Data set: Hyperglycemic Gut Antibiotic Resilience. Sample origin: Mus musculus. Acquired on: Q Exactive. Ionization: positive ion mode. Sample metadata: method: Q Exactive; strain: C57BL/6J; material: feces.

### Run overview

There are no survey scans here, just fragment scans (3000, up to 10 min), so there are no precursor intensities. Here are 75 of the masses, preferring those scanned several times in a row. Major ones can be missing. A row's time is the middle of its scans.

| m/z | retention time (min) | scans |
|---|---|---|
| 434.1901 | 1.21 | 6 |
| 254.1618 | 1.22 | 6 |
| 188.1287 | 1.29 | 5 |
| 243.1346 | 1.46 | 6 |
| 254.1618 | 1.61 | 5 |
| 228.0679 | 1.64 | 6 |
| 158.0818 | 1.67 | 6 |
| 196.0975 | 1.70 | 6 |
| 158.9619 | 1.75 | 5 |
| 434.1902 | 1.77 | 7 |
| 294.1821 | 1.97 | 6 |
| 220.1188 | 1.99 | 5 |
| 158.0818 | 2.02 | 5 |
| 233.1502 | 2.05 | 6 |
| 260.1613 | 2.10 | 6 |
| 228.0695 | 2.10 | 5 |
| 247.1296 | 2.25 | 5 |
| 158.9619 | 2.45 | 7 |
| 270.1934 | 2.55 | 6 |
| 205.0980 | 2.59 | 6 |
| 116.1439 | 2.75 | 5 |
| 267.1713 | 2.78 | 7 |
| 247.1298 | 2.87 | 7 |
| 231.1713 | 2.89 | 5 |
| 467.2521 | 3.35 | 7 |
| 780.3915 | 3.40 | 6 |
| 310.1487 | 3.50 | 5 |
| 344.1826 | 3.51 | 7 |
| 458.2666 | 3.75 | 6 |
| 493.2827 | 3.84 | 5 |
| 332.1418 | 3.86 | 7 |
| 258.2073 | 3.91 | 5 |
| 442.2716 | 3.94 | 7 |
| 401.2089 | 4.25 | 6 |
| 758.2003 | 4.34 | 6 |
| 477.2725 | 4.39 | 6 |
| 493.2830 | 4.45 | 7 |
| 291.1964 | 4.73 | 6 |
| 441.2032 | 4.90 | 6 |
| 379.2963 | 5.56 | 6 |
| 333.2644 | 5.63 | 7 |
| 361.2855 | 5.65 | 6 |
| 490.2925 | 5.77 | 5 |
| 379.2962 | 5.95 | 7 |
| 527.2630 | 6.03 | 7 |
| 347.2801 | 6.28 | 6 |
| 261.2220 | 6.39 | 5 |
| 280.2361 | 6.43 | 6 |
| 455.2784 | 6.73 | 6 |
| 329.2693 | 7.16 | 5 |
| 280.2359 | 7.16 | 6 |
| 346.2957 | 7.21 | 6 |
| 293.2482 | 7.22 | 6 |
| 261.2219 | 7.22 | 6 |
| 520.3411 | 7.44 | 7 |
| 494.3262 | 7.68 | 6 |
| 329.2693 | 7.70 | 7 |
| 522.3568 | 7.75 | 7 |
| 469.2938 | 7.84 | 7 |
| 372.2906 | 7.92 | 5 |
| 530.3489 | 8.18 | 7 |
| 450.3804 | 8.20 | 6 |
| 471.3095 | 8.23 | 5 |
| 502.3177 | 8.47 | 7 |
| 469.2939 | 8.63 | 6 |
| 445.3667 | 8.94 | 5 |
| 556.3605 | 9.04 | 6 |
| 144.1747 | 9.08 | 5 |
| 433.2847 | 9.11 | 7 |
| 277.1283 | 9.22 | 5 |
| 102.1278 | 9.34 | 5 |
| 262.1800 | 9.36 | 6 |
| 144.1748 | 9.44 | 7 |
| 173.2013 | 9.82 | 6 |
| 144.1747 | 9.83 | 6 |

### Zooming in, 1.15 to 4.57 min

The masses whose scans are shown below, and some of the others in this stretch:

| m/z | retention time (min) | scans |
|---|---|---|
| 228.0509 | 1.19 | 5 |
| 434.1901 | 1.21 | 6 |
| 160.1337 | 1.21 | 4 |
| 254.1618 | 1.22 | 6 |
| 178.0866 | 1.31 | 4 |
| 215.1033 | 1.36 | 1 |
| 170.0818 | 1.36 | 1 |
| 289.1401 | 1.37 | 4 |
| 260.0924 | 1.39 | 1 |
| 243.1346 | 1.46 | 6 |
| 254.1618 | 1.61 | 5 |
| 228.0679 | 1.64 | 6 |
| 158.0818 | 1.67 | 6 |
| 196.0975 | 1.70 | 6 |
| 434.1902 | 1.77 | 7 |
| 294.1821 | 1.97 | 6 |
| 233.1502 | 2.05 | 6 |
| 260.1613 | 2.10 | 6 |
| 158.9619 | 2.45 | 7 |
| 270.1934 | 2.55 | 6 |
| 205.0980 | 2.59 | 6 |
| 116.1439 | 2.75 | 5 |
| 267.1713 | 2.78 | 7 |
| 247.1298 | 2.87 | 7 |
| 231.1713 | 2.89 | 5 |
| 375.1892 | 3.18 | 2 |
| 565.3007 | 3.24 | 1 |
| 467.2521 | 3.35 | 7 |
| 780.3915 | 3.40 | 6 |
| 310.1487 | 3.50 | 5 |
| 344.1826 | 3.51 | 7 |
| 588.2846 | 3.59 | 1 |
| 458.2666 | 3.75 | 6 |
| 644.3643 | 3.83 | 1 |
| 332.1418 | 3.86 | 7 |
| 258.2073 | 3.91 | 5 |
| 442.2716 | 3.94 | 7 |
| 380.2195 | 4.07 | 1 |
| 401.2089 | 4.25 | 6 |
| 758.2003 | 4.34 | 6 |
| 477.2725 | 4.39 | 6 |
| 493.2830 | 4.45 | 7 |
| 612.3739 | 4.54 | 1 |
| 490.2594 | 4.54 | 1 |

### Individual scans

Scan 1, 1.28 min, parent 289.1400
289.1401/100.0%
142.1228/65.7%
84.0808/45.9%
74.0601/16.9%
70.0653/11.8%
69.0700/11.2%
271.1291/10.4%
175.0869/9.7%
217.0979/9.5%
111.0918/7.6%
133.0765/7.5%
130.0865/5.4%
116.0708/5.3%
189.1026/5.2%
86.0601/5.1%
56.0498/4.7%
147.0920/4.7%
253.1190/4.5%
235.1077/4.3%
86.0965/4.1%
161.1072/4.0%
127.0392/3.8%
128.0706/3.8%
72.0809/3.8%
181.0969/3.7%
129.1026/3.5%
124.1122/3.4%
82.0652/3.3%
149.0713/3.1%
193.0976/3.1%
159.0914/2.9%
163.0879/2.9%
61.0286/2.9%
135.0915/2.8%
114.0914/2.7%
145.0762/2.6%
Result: C12H21N2O6+; most likely C12H20N2O6 as [M+H]+. No structure assigned. (p = 0.98).
Fragment ions:
56.0498 C3H6N+
61.0286 C2H5O2+
69.0700 C5H9+
70.0653 C4H8N+
72.0809 C4H10N+
74.0601 C3H8NO+
82.0652 C5H8N+
84.0808 C5H10N+
86.0601 C4H8NO+
86.0965 C5H12N+
111.0918 C6H11N2+ (loss of C6H10O6)
114.0914 C6H12NO+ (loss of C6H9NO5)
116.0708 C5H10NO2+ (loss of C7H11NO4)
124.1122 C8H14N+ (loss of C4H7NO6)
127.0392 C6H7O3+ (loss of C6H14N2O3)
128.0706 C6H10NO2+ (loss of C6H11NO4)
129.1026 C6H13N2O+ (loss of C6H8O5)
130.0865 C6H12NO2+ (loss of C6H9NO4)
133.0765 C8H9N2+
135.0915 C8H11N2+ (loss of C4H10O6)
142.1228 C8H16NO+ (loss of C4H5NO5)
147.0920 C9H11N2+
149.0713 C8H9N2O+
159.0914 C10H11N2+
161.1072 C10H13N2+
175.0869 C10H11N2O+
181.0969 C9H13N2O2+ (loss of C3H8O4)
189.1026 C11H13N2O+
193.0976 C10H13N2O2+
217.0979 C12H13N2O2+
235.1077 C12H15N2O3+ (loss of 3 H2O)
253.1190 C12H17N2O4+ (loss of 2 H2O)
271.1291 C12H19N2O5+ (loss of H2O)
289.1401 C12H21N2O6+ precursor

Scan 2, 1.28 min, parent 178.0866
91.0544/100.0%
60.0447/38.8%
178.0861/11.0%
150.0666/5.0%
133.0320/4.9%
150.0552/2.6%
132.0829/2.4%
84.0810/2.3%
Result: Ion formula C10H12NO2+; adduct and structure open. (p = 1.00).
Chance of each structure for C10H11NO2 [M+H]+:
benzylpenilloaldehyde, O=CCNC(=O)Cc1ccccc1 (0.06)
N-formyl-N-methyl-2-phenylacetamide, CN(C=O)C(=O)Cc1ccccc1 (0.04)
other (0.90)
Fragment ions:
60.0447 C2H6NO+ (loss of C8H6O)
91.0544 C7H7+ (loss of C3H5NO2)
178.0861 C10H12NO2+ precursor

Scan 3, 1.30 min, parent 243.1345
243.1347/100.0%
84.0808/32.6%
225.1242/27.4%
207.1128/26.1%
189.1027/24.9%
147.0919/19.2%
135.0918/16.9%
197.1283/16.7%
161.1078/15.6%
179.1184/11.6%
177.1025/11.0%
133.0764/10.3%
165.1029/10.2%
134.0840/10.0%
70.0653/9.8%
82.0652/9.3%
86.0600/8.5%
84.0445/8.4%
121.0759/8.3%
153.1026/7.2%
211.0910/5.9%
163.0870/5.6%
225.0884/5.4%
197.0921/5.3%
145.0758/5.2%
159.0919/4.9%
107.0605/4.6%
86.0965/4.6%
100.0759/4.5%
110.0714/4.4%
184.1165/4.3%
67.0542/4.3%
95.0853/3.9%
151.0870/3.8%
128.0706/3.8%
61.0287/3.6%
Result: C11H19N2O4+; most likely C11H18N2O4 as [M+H]+. No structure assigned. (p = 0.96).
Fragment ions:
61.0287 C2H5O2+ (loss of C9H14N2O2)
67.0542 C5H7+ (loss of C6H12N2O4)
70.0653 C4H8N+ (loss of C7H11NO4)
82.0652 C5H8N+ (loss of C6H11NO4)
84.0445 C4H6NO+ (loss of C7H13NO3)
84.0808 C5H10N+ (loss of C6H9NO4)
86.0600 C4H8NO+ (loss of C7H11NO3)
86.0965 C5H12N+ (loss of C6H7NO4)
95.0853 C7H11+ (loss of C4H8N2O4)
100.0759 C5H10NO+ (loss of C6H9NO3)
107.0605 C6H7N2+ (loss of C5H12O4)
121.0759 C7H9N2+ (loss of C4H10O4)
128.0706 C6H10NO2+ (loss of C5H9NO2)
133.0764 C8H9N2+
134.0840 C8H10N2+•
135.0918 C8H11N2+ (loss of C3H8O4)
145.0758 C9H9N2+
147.0919 C9H11N2+
151.0870 C8H11N2O+ (loss of C3H8O3)
153.1026 C8H13N2O+ (loss of C3H6O3)
159.0919 C10H11N2+
161.1078 C10H13N2+
163.0870 C9H11N2O+
165.1029 C9H13N2O+ (loss of C2H6O3)
177.1025 C10H13N2O+
179.1184 C10H15N2O+ (loss of CH2O2 + H2O)
189.1027 C11H13N2O+ (loss of 3 H2O)
197.0921 C9H13N2O3+ (loss of C2H6O)
197.1283 C10H17N2O2+ (loss of CH2O2)
207.1128 C11H15N2O2+ (loss of 2 H2O)
225.1242 C11H17N2O3+ (loss of H2O)
243.1347 C11H19N2O4+ precursor

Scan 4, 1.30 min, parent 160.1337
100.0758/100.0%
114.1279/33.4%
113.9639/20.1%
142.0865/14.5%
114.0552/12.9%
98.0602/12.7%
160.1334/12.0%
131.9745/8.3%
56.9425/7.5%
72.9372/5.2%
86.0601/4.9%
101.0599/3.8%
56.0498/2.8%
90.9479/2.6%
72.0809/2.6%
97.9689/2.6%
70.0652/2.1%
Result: Ion formula C8H18NO2+; adduct and structure open. (p = 1.00).
Fragment ions:
86.0601 C4H8NO+ (loss of C4H10O)
98.0602 C5H8NO+
100.0758 C5H10NO+ (loss of C3H8O)
114.1279 C7H16N+ (loss of CH2O2)
160.1334 C8H18NO2+ precursor

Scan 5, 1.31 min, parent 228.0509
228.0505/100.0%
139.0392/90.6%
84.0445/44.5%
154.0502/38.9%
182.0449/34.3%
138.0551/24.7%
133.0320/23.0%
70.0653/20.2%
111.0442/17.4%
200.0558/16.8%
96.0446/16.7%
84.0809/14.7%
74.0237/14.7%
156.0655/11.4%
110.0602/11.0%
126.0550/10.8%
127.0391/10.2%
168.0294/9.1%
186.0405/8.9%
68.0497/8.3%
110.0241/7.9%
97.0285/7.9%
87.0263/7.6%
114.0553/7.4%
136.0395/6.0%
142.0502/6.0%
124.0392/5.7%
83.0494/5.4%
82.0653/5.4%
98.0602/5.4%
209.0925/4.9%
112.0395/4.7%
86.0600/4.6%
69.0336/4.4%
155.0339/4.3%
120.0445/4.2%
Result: Best ion formula, uncertain: C9H10NO6+. (p = 0.76).
Fragment ions:
68.0497 C4H6N+ (loss of C5H4O6)
69.0336 C4H5O+ (loss of C5H5NO5)
74.0237 C2H4NO2+ (loss of C7H6O4)
82.0653 C5H8N+ (loss of C4H2O6)
83.0494 C5H7O+ (loss of C4H3NO5)
84.0445 C4H6NO+ (loss of C5H4O5)
96.0446 C5H6NO+ (loss of C4H4O5)
97.0285 C5H5O2+ (loss of C4H5NO4)
98.0602 C5H8NO+ (loss of C4H2O5)
110.0241 C5H4NO2+ (loss of C4H6O4)
110.0602 C6H8NO+ (loss of C3H2O5)
111.0442 C6H7O2+ (loss of C3H3NO4)
112.0395 C5H6NO2+ (loss of C4H4O4)
114.0553 C5H8NO2+ (loss of C4H2O4)
120.0445 C7H6NO+ (loss of C2H4O5)
124.0392 C6H6NO2+ (loss of C3H4O4)
126.0550 C6H8NO2+ (loss of C3H2O4)
127.0391 C6H7O3+ (loss of C3H3NO3)
136.0395 C7H6NO2+ (loss of C2H4O4)
138.0551 C7H8NO2+ (loss of C2H2O4)
139.0392 C7H7O3+ (loss of C2H3NO3)
142.0502 C6H8NO3+ (loss of C3H2O3)
154.0502 C7H8NO3+ (loss of C2H2O3)
155.0339 C7H7O4+ (loss of C2H3NO2)
156.0655 C7H10NO3+ (loss of C2O3)
168.0294 C7H6NO4+ (loss of C2H4O2)
182.0449 C8H8NO4+ (loss of CH2O2)
186.0405 C7H8NO5+ (loss of C2H2O)
200.0558 C8H10NO5+ (loss of CO)
228.0505 C9H10NO6+ precursor

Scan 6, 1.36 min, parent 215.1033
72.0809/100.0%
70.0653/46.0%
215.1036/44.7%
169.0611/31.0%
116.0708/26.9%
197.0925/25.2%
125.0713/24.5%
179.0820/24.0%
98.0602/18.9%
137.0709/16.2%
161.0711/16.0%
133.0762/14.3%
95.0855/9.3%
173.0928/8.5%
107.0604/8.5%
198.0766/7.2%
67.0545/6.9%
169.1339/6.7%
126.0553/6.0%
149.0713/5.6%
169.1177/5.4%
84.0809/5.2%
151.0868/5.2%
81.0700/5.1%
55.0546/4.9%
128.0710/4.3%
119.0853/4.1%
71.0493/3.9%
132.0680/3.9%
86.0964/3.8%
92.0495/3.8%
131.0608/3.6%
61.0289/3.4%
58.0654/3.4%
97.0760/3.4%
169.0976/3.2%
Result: C9H15N2O4+; most likely C9H14N2O4 as [M+H]+. No structure assigned. (p = 0.77).
Fragment ions:
55.0546 C4H7+ (loss of C5H8N2O4)
67.0545 C5H7+ (loss of C4H8N2O4)
70.0653 C4H8N+ (loss of C5H7NO4)
72.0809 C4H10N+ (loss of C5H5NO4)
81.0700 C6H9+ (loss of C3H6N2O4)
84.0809 C5H10N+ (loss of C4H5NO4)
95.0855 C7H11+ (loss of C2H4N2O4)
98.0602 C5H8NO+ (loss of C4H7NO3)
107.0604 C6H7N2+ (loss of C3H8O4)
116.0708 C5H10NO2+ (loss of C4H5NO2)
125.0713 C6H9N2O+ (loss of C3H6O3)
126.0553 C6H8NO2+ (loss of C3H7NO2)
128.0710 C6H10NO2+ (loss of C3H5NO2)
133.0762 C8H9N2+
137.0709 C7H9N2O+ (loss of C2H6O3)
149.0713 C8H9N2O+
151.0868 C8H11N2O+ (loss of CH2O2 + H2O)
161.0711 C9H9N2O+ (loss of 3 H2O)
169.0611 C7H9N2O3+ (loss of C2H6O)
173.0928 C7H13N2O3+ (loss of C2H2O)
179.0820 C9H11N2O2+ (loss of 2 H2O)
197.0925 C9H13N2O3+ (loss of H2O)
198.0766 C9H12NO4+ (loss of NH3)
215.1036 C9H15N2O4+ precursor

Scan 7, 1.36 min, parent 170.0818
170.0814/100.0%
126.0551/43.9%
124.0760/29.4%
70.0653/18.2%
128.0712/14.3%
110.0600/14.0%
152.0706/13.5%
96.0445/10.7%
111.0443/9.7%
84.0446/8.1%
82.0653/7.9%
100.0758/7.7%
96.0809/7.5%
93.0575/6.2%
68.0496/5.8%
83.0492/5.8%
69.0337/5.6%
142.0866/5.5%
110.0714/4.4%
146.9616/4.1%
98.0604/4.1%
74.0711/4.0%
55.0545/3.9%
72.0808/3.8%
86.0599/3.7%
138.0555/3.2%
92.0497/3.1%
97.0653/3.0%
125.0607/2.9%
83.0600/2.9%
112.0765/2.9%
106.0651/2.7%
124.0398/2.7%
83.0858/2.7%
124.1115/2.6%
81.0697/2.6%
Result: Ion formula C8H12NO3+; adduct and structure open. (p = 0.98).
Fragment ions:
55.0545 C4H7+ (loss of C4H5NO3)
68.0496 C4H6N+ (loss of C4H6O3)
69.0337 C4H5O+ (loss of C4H7NO2)
70.0653 C4H8N+ (loss of C4H4O3)
72.0808 C4H10N+ (loss of C4H2O3)
81.0697 C6H9+ (loss of C2H3NO3)
82.0653 C5H8N+ (loss of C3H4O3)
83.0492 C5H7O+ (loss of C3H5NO2)
83.0858 C6H11+ (loss of C2HNO3)
84.0446 C4H6NO+ (loss of C4H6O2)
86.0599 C4H8NO+ (loss of C4H4O2)
92.0497 C6H6N+ (loss of C2H6O3)
93.0575 C6H7N+•
96.0445 C5H6NO+ (loss of C3H6O2)
96.0809 C6H10N+ (loss of C2H2O3)
97.0653 C6H9O+ (loss of C2H3NO2)
98.0604 C5H8NO+ (loss of C3H4O2)
100.0758 C5H10NO+ (loss of C3H2O2)
106.0651 C7H8N+ (loss of CH2O2 + H2O)
110.0600 C6H8NO+ (loss of C2H4O2)
111.0443 C6H7O2+ (loss of C2H5NO)
112.0765 C6H10NO+ (loss of C2H2O2)
124.0398 C6H6NO2+ (loss of C2H6O)
124.0760 C7H10NO+ (loss of CH2O2)
125.0607 C7H9O2+ (loss of CH3NO)
126.0551 C6H8NO2+ (loss of C2H4O)
128.0712 C6H10NO2+ (loss of C2H2O)
138.0555 C7H8NO2+ (loss of CH4O)
142.0866 C7H12NO2+ (loss of CO)
152.0706 C8H10NO2+ (loss of H2O)
170.0814 C8H12NO3+ precursor

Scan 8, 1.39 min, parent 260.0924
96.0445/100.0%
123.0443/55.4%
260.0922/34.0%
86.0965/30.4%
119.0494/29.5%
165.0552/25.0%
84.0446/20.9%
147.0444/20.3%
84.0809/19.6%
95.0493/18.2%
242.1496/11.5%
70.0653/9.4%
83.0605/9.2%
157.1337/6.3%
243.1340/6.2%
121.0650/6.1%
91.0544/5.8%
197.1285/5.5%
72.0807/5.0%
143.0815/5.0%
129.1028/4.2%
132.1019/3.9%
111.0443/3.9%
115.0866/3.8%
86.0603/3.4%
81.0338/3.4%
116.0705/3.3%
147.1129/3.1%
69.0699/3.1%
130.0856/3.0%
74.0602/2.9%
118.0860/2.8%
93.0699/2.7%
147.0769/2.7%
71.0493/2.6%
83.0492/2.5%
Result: C14H14NO4+; most likely C14H14NO4 as [M]+. No structure assigned. (p = 0.90).
Chance of each structure for C14H14NO4 [M]+:
O=C(O)C(Cc1ccc(O)cc1)[n+]1cccc(O)c1 (in silico) (0.22)
other (0.78)
Fragment ions:
70.0653 C4H8N+ (loss of C10H6O4)
84.0446 C4H6NO+ (loss of C10H8O3)
91.0544 C7H7+ (loss of C7H7NO4)
95.0493 C6H7O+ (loss of C8H7NO3)
96.0445 C5H6NO+ (loss of C9H8O3)
119.0494 C8H7O+ (loss of C6H7NO3)
121.0650 C8H9O+ (loss of C6H5NO3)
123.0443 C7H7O2+ (loss of C7H7NO2)
147.0444 C9H7O2+ (loss of C5H7NO2)
165.0552 C9H9O3+ (loss of C5H5NO)
260.0922 C14H14NO4+ precursor

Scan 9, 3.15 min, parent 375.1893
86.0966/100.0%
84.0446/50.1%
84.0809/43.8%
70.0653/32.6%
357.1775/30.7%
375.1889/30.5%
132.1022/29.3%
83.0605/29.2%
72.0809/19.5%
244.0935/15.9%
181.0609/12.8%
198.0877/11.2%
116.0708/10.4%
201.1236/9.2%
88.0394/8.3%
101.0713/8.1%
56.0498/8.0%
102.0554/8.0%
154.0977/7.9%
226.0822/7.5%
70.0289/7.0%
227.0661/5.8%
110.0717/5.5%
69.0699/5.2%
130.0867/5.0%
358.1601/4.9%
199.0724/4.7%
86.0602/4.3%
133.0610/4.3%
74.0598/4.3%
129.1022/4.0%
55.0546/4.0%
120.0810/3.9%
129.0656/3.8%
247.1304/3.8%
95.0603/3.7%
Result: [M+H]+ of C15H26N4O7; a weak lead is Asn-Glu-Ile, CCC(C)C(NC(=O)C(CCC(=O)O)NC(=O)C(N)CC(N)=O)C(=O)O or something close to it. (p = 0.52).
Chance of each structure for C15H26N4O7 [M+H]+:
Asn-Glu-Ile, CCC(C)C(NC(=O)C(CCC(=O)O)NC(=O)C(N)CC(N)=O)C(=O)O (0.34)
Asn-Glu-Leu, CC(C)CC(NC(=O)C(CCC(=O)O)NC(=O)C(N)CC(N)=O)C(=O)O (0.03)
other (0.63)
Fragment ions:
56.0498 C3H6N+
69.0699 C5H9+
70.0289 C3H4NO+
70.0653 C4H8N+
72.0809 C4H10N+
74.0598 C3H8NO+
83.0605 C4H7N2+
84.0446 C4H6NO+
84.0809 C5H10N+
86.0602 C4H8NO+
86.0966 C5H12N+
88.0394 C3H6NO2+
101.0713 C4H9N2O+
102.0554 C4H8NO2+
110.0717 C5H8N3+
116.0708 C5H10NO2+
129.1022 C6H13N2O+
130.0867 C6H12NO2+
132.1022 C6H14NO2+
133.0610 C4H9N2O3+
154.0977 C7H12N3O+
181.0609 C8H9N2O3+ (loss of C7H18N2O4)
198.0877 C8H12N3O3+ (loss of C7H15NO4)
199.0724 C8H11N2O4+ (loss of C7H16N2O3)
201.1236 C9H17N2O3+ (loss of C6H10N2O4)
226.0822 C9H12N3O4+ (loss of C6H15NO3)
227.0661 C9H11N2O5+ (loss of C6H16N2O2)
244.0935 C9H14N3O5+ (loss of C6H13NO2)
357.1775 C15H25N4O6+ (loss of H2O)
375.1889 C15H27N4O7+ precursor

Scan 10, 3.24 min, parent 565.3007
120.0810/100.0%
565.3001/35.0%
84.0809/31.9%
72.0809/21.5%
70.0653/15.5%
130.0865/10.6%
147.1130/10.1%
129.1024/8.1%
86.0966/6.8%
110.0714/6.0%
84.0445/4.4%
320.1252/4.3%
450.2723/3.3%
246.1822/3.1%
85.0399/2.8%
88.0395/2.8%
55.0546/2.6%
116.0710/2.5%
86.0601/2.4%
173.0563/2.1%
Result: Formula candidates: C26H41N6O8+ 0.10. By mass alone: 147.1130 C6H15N2O2+, 130.0865 C6H12NO2+, 129.1024 C6H13N2O+, 120.0810 C8H10N+, 110.0714 C5H8N3+, 86.0966 C5H12N+, 84.0809 C5H10N+, 72.0809 C4H10N+, 70.0653 C4H8N+. Often a marker: 120.0810 (phenylalanine immonium), 84.0809 (lysine or pipecolate immonium), 70.0653 (proline immonium); isomers are possible.

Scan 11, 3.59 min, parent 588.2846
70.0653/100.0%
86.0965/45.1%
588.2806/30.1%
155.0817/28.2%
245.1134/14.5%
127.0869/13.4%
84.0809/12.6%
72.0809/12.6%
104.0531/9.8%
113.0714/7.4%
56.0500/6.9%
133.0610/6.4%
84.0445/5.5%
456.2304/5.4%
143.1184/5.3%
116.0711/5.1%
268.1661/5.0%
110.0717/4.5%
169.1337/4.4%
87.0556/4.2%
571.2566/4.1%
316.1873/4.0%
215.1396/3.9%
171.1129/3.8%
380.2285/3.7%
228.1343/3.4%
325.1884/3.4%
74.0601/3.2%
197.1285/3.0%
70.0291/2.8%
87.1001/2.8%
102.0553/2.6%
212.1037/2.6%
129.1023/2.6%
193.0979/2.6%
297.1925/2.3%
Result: Formula candidates: C32H38N5O6+ 0.08. By mass alone: 155.0817 C7H11N2O2+, 143.1184 C7H15N2O+, 127.0869 C6H11N2O+, 116.0711 C5H10NO2+, 113.0714 C5H9N2O+, 86.0965 C5H12N+, 84.0809 C5H10N+, 84.0445 C4H6NO+, 72.0809 C4H10N+, 70.0653 C4H8N+, 56.0500 C3H6N+. Often a marker: 86.0965 (leucine or isoleucine immonium), 70.0653 (proline immonium); isomers are possible.

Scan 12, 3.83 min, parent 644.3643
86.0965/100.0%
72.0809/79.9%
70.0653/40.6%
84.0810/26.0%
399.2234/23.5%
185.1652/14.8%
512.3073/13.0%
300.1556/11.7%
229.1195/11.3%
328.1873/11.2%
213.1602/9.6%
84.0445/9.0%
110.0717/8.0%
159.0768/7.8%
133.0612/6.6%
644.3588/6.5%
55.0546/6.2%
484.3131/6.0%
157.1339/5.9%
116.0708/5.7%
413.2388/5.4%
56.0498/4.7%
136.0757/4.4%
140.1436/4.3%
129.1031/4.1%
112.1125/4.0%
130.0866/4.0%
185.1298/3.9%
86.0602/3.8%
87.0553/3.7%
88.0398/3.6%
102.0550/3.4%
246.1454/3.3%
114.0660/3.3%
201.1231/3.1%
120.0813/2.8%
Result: C28H50N7O10+; most likely C28H49N7O10 as [M+H]+. No structure assigned. (p = 0.87).
Fragment ions:
55.0546 C4H7+
56.0498 C3H6N+
70.0653 C4H8N+
72.0809 C4H10N+
84.0445 C4H6NO+
84.0810 C5H10N+
86.0965 C5H12N+
110.0717 C5H8N3+
116.0708 C5H10NO2+
129.1031 C6H13N2O+
133.0612 C4H9N2O3+
136.0757 C8H10NO+
140.1436 C9H18N+
157.1339 C8H17N2O+
159.0768 C6H11N2O3+
185.1652 C10H21N2O+
213.1602 C11H21N2O2+
300.1556 C13H22N3O5+
328.1873 C15H26N3O5+
512.3073 C24H42N5O7+ (loss of C4H8N2O3)
644.3588 C28H50N7O10+ precursor

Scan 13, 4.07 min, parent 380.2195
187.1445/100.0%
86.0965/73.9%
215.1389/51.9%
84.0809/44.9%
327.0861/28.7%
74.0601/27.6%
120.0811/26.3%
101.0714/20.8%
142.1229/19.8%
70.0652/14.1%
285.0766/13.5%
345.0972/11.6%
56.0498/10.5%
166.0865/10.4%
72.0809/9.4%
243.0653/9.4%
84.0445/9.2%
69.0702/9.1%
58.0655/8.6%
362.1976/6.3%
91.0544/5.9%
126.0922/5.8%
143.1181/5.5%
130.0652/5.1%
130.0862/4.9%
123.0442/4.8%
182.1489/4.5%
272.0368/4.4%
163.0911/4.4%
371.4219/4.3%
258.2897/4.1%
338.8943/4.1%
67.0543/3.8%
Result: [M+H]+ of C19H29N3O5; a weak lead is Thr-Ile-Phe, CCC(C)C(NC(=O)C(N)C(C)O)C(=O)NC(Cc1ccccc1)C(=O)O or something close to it. (p = 0.52).
Chance of each structure for C19H29N3O5 [M+H]+:
Thr-Ile-Phe, CCC(C)C(NC(=O)C(N)C(C)O)C(=O)NC(Cc1ccccc1)C(=O)O (0.44)
Thr-Leu-Phe, CC(C)CC(NC(=O)C(N)C(C)O)C(=O)NC(Cc1ccccc1)C(=O)O (0.07)
other (0.49)
Fragment ions:
56.0498 C3H6N+
58.0655 C3H8N+
69.0702 C5H9+
70.0652 C4H8N+
72.0809 C4H10N+
74.0601 C3H8NO+
84.0445 C4H6NO+
84.0809 C5H10N+
86.0965 C5H12N+
91.0544 C7H7+
101.0714 C4H9N2O+
120.0811 C8H10N+
123.0442 C7H7O2+
126.0922 C7H12NO+
130.0652 C9H8N+
130.0862 C6H12NO2+
142.1229 C8H16NO+
143.1181 C7H15N2O+
166.0865 C9H12NO2+
187.1445 C9H19N2O2+ (loss of C10H11NO3)
215.1389 C10H19N2O3+ (loss of C9H11NO2)

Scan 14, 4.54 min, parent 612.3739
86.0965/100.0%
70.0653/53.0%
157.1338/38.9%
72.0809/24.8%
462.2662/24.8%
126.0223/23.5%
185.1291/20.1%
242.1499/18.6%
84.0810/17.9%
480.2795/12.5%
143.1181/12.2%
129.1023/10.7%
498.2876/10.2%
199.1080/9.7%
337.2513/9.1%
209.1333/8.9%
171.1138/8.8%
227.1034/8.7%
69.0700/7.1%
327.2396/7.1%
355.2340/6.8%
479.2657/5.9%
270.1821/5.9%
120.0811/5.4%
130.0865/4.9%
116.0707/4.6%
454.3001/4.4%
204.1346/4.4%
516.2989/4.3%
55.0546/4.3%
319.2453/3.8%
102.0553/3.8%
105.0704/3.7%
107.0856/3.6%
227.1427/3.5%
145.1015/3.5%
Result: By mass alone: 157.1338 C8H17N2O+, 143.1181 C7H15N2O+, 129.1023 C6H13N2O+, 120.0811 C8H10N+, 86.0965 C5H12N+, 84.0810 C5H10N+, 72.0809 C4H10N+, 70.0653 C4H8N+, 69.0700 C5H9+. Often a marker: 86.0965 (leucine or isoleucine immonium), 84.0810 (lysine or pipecolate immonium), 70.0653 (proline immonium); isomers are possible.

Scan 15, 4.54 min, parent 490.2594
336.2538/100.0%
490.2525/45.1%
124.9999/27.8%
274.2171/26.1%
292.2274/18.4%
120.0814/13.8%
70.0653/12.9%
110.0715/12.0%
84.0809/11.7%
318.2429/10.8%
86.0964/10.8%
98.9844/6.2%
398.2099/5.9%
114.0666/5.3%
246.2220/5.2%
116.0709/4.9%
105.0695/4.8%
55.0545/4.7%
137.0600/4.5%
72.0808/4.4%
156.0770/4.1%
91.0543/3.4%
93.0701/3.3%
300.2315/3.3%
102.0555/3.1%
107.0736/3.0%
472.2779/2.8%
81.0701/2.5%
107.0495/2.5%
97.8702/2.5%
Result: By mass alone: 120.0814 C8H10N+, 114.0666 C4H8N3O+, 110.0715 C5H8N3+, 86.0964 C5H12N+, 84.0809 C5H10N+, 70.0653 C4H8N+.

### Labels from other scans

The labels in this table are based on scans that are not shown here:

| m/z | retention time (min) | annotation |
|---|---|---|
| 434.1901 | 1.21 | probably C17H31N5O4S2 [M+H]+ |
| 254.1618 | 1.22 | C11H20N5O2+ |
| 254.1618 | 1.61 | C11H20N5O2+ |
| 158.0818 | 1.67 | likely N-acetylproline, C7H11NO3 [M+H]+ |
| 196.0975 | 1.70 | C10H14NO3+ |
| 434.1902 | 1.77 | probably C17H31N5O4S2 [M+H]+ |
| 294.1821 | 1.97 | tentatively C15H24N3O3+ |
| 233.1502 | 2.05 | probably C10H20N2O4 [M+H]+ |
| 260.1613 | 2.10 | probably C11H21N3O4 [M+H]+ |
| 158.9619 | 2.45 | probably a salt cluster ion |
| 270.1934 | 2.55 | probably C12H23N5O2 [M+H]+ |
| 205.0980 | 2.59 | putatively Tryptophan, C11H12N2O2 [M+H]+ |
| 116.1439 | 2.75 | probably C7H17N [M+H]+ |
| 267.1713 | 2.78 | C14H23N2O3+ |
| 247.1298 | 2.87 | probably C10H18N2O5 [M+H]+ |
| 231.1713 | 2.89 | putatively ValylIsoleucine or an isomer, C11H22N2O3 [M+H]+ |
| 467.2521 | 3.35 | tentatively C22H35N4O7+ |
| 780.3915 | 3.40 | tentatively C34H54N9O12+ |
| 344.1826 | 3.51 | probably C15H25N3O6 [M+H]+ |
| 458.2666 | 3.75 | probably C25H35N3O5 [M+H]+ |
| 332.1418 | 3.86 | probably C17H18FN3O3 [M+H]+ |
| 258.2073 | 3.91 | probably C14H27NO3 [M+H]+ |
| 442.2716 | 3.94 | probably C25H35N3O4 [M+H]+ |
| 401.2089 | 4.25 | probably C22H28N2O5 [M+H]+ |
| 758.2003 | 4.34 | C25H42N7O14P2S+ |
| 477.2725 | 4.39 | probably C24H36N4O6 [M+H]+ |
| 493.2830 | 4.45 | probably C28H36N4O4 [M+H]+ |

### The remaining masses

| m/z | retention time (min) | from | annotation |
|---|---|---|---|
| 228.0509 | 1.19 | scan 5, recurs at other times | tentatively C9H10NO6+ (perhaps background, or a peak's tail) |
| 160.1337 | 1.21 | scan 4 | C8H18NO2+ |
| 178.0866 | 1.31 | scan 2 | C10H12NO2+ |
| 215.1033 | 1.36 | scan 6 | probably C9H14N2O4 [M+H]+ |
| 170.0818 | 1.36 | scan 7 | C8H12NO3+ |
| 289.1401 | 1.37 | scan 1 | probably C12H20N2O6 [M+H]+ |
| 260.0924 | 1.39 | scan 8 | probably C14H14NO4 [M]+ |
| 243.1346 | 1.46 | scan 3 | probably C11H18N2O4 [M+H]+ |
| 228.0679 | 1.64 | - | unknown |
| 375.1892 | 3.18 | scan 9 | tentatively Asn-Glu-Ile or an isomer, C15H26N4O7 [M+H]+ |
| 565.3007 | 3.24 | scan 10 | unknown |
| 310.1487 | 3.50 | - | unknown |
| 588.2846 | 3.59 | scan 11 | unknown |
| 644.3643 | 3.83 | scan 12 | probably C28H49N7O10 [M+H]+ |
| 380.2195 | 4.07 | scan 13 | tentatively Thr-Ile-Phe or an isomer, C19H29N3O5 [M+H]+ |
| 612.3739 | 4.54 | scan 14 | unknown |
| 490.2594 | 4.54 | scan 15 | unknown |